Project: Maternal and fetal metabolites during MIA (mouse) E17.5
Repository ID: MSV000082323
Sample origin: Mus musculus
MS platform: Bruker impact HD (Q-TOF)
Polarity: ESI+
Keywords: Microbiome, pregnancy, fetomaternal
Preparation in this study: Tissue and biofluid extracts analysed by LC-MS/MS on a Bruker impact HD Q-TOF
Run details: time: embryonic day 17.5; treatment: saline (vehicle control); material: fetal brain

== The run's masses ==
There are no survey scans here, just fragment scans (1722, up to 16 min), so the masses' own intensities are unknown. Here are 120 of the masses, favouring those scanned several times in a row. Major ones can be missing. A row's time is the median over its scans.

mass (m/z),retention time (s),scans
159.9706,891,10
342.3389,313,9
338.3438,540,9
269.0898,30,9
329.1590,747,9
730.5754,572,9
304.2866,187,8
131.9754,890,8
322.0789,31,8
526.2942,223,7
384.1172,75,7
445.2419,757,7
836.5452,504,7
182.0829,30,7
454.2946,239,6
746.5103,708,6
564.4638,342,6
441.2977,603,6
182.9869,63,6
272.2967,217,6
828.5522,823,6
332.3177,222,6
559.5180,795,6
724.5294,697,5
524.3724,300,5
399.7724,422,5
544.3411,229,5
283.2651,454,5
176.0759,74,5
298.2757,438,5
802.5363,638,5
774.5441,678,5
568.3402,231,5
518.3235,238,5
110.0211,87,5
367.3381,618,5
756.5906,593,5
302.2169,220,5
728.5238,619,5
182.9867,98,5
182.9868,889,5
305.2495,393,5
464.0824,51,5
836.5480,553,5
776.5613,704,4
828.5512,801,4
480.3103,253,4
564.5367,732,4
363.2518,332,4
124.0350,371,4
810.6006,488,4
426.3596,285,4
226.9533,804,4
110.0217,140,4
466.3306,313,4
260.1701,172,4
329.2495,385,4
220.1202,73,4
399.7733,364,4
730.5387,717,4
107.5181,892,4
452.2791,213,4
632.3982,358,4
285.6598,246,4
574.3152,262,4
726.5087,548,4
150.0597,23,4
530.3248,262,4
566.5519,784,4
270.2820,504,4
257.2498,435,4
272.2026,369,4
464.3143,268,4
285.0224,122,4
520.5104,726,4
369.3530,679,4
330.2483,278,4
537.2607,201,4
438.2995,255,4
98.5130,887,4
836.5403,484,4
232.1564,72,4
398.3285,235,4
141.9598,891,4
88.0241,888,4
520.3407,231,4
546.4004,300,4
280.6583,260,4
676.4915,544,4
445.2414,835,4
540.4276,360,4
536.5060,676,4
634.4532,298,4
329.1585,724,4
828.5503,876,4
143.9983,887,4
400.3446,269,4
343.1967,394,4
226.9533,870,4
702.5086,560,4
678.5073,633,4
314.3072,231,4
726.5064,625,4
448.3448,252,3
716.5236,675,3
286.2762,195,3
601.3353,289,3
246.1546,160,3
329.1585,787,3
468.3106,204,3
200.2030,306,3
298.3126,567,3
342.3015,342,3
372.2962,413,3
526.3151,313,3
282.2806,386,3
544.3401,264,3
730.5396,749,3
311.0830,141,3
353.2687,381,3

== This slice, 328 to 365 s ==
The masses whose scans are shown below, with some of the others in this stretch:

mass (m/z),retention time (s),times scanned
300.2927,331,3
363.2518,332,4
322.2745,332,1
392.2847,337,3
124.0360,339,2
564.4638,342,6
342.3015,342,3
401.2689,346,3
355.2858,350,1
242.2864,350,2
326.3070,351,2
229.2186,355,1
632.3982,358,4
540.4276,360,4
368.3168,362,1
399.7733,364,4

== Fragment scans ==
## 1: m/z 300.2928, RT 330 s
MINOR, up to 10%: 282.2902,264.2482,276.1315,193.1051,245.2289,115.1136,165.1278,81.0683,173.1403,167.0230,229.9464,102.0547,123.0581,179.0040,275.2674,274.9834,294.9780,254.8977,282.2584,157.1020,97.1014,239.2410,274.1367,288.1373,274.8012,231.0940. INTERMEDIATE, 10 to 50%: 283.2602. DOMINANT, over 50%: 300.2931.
Ion formula C18H38NO2+; adduct and structure open. A better scan would help confirm this.

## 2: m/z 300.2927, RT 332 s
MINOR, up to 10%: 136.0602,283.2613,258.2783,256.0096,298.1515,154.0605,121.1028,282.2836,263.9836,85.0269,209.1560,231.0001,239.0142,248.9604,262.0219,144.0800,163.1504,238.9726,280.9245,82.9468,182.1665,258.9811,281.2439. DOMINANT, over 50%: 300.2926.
Ion formula probably C18H38NO2+. A better scan would help confirm this.

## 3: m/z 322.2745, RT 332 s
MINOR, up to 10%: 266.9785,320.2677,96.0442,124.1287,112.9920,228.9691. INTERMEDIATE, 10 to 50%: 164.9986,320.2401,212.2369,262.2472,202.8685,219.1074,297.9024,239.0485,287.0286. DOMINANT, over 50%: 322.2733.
Ion formula probably C18H37NNaO2+. This ion alone may not settle the call.

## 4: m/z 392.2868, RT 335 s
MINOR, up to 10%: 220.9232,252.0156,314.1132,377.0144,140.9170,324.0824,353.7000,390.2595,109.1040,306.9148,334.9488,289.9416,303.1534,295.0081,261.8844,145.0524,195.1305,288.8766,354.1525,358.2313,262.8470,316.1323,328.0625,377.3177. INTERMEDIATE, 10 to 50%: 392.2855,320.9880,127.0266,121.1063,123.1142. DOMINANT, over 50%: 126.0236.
[M+H]+ of C20H41NO4S; probably Tau-C18:0, CCCCCCCCCCCCCCCCCC(=O)NCCS(=O)(=O)O or a near isomer. Estimated probability 0.75.
Peaks:
  392.2855: C20H42NO4S+ precursor
  145.0524: C6H9O4+
  126.0236: C2H8NO3S+
Possible structures for C20H41NO4S [M+H]+ (probability):
  Tau-C18:0, CCCCCCCCCCCCCCCCCC(=O)NCCS(=O)(=O)O (0.43)
  something else (0.57)

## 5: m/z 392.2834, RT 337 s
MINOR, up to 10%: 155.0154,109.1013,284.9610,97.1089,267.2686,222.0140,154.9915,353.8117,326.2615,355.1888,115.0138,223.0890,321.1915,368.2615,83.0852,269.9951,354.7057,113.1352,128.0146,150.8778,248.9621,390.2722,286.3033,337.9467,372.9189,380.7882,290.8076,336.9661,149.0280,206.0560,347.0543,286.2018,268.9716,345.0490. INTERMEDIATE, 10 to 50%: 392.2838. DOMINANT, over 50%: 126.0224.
Tentatively Tau-C18:0, CCCCCCCCCCCCCCCCCC(=O)NCCS(=O)(=O)O or a related isomer (C20H41NO4S, [M+H]+). Estimated probability 0.52.
Peaks:
  392.2838: C20H42NO4S+ precursor
  267.2686: C18H35O+ (C2H7NO3S lost)
  126.0224: C2H8NO3S+
  109.1013: C8H13+

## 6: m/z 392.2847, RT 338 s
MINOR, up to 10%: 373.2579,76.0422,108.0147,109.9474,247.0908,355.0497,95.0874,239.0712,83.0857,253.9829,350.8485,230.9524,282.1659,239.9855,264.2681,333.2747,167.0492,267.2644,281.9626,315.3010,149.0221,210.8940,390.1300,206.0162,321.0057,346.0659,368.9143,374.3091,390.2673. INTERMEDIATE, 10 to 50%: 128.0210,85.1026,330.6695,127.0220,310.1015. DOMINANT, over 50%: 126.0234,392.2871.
[M+H]+ of C20H41NO4S; probably Tau-C18:0, CCCCCCCCCCCCCCCCCC(=O)NCCS(=O)(=O)O or a near isomer. Estimated probability 0.75.
Peaks:
  392.2871: C20H42NO4S+ precursor
  127.0220: C6H7OS+
  126.0234: C2H8NO3S+
  95.0874: C7H11+
  85.1026: C6H13+
  83.0857: C6H11+
Possible structures for C20H41NO4S [M+H]+ (probability):
  Tau-C18:0, CCCCCCCCCCCCCCCCCC(=O)NCCS(=O)(=O)O (0.43)
  something else (0.57)

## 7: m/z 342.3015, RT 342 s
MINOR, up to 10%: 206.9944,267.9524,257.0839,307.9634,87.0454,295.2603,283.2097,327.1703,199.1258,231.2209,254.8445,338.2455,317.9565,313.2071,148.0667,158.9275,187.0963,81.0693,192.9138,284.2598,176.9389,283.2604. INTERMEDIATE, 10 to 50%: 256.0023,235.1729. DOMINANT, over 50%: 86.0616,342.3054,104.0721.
Tentatively GABA-C16:0, CCCCCCCCCCCCCCCC(=O)NCCCC(=O)O or a related isomer (C20H39NO3, [M+H]+). Estimated probability 0.52.
Peaks:
  342.3054: C20H40NO3+ precursor
  284.2598: C17H34NO2+ (C3H6O lost)
  104.0721: C4H10NO2+
  87.0454: C4H7O2+
  86.0616: C4H8NO+
  81.0693: C6H9+

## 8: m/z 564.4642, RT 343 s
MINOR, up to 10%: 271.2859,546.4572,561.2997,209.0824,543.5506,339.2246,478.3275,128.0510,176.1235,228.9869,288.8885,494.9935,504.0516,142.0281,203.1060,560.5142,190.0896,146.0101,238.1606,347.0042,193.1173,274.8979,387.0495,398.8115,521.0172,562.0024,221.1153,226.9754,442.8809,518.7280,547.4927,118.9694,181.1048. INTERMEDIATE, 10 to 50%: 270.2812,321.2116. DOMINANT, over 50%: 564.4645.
Precursor loses H2O to 546.4572. Low-mass fragments fit 128.0510 C9H6N+.

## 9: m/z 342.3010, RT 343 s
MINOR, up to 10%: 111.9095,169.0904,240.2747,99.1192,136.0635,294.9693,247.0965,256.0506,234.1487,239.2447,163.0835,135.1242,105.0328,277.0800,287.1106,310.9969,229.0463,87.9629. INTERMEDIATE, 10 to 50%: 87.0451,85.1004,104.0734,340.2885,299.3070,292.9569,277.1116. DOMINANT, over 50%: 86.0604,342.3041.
Tentatively GABA-C16:0, CCCCCCCCCCCCCCCC(=O)NCCCC(=O)O or a related isomer (C20H39NO3, [M+H]+). Estimated probability 0.50.
Peaks:
  342.3041: C20H40NO3+ precursor
  99.1192: C7H15+
  87.0451: C4H7O2+
  86.0604: C4H8NO+
  85.1004: C6H13+

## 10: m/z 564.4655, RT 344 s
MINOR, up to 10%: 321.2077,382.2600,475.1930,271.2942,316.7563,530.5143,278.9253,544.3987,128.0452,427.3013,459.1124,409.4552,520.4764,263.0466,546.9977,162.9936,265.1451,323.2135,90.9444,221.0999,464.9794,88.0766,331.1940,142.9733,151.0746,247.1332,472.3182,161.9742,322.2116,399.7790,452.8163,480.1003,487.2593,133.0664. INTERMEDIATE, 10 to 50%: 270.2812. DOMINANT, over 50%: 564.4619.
Precursor loses CO2 to 520.4764. Low-mass fragments fit 88.0766 C4H10NO+.

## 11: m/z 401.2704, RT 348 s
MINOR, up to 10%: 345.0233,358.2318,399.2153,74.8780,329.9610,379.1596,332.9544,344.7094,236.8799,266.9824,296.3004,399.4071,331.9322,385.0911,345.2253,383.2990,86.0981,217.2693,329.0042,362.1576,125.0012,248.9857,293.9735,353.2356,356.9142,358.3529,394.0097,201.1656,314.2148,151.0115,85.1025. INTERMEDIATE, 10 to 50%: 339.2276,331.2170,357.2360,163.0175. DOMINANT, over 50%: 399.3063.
Ion formula probably C23H38NaO4+. This ion alone may not settle the call.

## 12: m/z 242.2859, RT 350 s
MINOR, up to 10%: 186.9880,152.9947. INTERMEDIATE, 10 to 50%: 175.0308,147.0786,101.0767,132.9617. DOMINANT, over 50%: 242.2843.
Ion formula probably C16H36N+. A better scan would help confirm this.

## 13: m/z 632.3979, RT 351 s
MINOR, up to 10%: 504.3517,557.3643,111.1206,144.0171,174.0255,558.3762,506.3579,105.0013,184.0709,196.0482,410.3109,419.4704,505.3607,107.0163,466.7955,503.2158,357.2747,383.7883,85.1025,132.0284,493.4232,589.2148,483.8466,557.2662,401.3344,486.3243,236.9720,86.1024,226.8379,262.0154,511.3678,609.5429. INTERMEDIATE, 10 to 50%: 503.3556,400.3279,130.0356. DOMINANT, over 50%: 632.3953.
C31H58N3O8S+; most likely C31H57N3O8S as [M+H]+. No structure assigned. A better scan would help confirm this. Estimated probability 0.87.
Peaks:
  632.3953: C31H58N3O8S+ precursor
  558.3762: C28H52N3O8+ (C3H6S lost)
  557.3643: C29H53N2O6S+ (C2H5NO2 lost)
  506.3579: C26H52NO6S+ (C5H6N2O2 lost)
  503.3556: C26H51N2O5S+ (C5H7NO3 lost)
  357.2747: C19H37N2O4+
  236.9720: C6H5O8S+
  196.0482: C5H10NO7+
  174.0255: C2H8NO8+
  107.0163: C3H7O2S+
  105.0013: C3H5O2S+
  85.1025: C6H13+
Possible structures for C31H57N3O8S [M+H]+ (probability):
  CCCCCCCCCCCCCCCCCCOC(=O)CCSCC(NC(=O)CCC(N)C(=O)O)C(=O)NCC(=O)O (in silico) (0.18)
  something else (0.82)

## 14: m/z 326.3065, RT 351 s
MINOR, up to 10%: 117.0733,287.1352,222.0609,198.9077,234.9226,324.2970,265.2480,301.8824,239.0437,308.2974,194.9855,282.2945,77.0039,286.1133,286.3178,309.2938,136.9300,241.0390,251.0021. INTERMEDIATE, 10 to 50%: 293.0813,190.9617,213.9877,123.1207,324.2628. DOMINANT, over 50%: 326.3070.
Ion formula probably C20H40NO2+.

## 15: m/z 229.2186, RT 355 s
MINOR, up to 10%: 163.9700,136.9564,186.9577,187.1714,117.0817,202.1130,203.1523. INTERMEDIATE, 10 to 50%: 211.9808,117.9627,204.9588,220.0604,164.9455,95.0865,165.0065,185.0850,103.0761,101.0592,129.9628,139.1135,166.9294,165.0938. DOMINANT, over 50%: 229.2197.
Ion formula probably C14H29O2+. A better scan would help confirm this.

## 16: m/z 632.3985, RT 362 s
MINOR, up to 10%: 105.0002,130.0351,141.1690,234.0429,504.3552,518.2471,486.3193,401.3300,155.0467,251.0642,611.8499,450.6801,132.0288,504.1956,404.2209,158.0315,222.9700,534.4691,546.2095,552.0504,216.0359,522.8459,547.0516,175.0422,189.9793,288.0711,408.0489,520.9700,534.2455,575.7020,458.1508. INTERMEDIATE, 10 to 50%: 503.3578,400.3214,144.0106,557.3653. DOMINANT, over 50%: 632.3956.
C31H58N3O8S+; most likely C31H57N3O8S as [M+H]+. No structure assigned. A better scan would help confirm this. Estimated probability 0.85.
Peaks:
  632.3956: C31H58N3O8S+ precursor
  557.3653: C29H53N2O6S+ (C2H5NO2 lost)
  503.3578: C26H51N2O5S+ (C5H7NO3 lost)
  404.2209: C18H34N3O5S+
  216.0359: C8H10NO4S+
  158.0315: C2H8NO7+
  155.0467: C6H7N2O3+
  132.0288: C4H6NO4+
Possible structures for C31H57N3O8S [M+H]+ (probability):
  CCCCCCCCCCCCCCCCCCOC(=O)CCSCC(NC(=O)CCC(N)C(=O)O)C(=O)NCC(=O)O (in silico) (0.18)
  something else (0.82)

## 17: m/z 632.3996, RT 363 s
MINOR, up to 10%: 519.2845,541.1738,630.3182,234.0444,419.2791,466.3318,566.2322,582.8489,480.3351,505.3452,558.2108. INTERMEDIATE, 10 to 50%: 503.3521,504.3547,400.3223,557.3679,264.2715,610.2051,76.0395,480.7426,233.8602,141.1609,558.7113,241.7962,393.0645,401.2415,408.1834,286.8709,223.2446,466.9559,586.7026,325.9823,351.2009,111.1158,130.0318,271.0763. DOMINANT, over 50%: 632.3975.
C31H58N3O8S+; most likely C31H57N3O8S as [M+H]+. No structure assigned. Estimated probability 0.82. Class: Carboxylic acids and derivatives. A better scan would help confirm this.
Peaks:
  632.3975: C31H58N3O8S+ precursor
  557.3679: C29H53N2O6S+ (C2H5NO2 lost)
  408.1834: C16H30N3O7S+
  401.2415: C21H37O5S+
  264.2715: C18H34N+
  234.0444: C8H12NO5S+
  223.2446: C16H31+
  130.0318: C5H8NOS+
  76.0395: C2H6NO2+
Possible structures for C31H57N3O8S [M+H]+ (probability):
  CCCCCCCCCCCCCCCCCCOC(=O)CCSCC(NC(=O)CCC(N)C(=O)O)C(=O)NCC(=O)O (in silico) (0.18)
  something else (0.82)

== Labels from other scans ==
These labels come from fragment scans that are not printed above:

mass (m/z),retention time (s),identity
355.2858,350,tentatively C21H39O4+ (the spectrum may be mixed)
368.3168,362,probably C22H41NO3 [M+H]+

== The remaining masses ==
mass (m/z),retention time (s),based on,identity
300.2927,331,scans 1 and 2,probably C18H38NO2+
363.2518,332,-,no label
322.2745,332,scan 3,tentatively C18H37NNaO2+
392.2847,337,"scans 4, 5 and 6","likely Tau-C18:0 or an isomer, C20H41NO4S [M+H]+"
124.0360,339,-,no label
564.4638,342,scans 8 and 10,no label
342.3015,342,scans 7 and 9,"tentatively GABA-C16:0 or an isomer, C20H39NO3 [M+H]+"
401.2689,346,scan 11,tentatively C23H38NaO4+
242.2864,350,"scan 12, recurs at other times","tentatively C16H36N+ (perhaps background, or a peak's tail)"
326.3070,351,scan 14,tentatively C20H40NO2+
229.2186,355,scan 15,tentatively C14H29O2+
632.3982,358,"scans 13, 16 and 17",probably C31H57N3O8S [M+H]+
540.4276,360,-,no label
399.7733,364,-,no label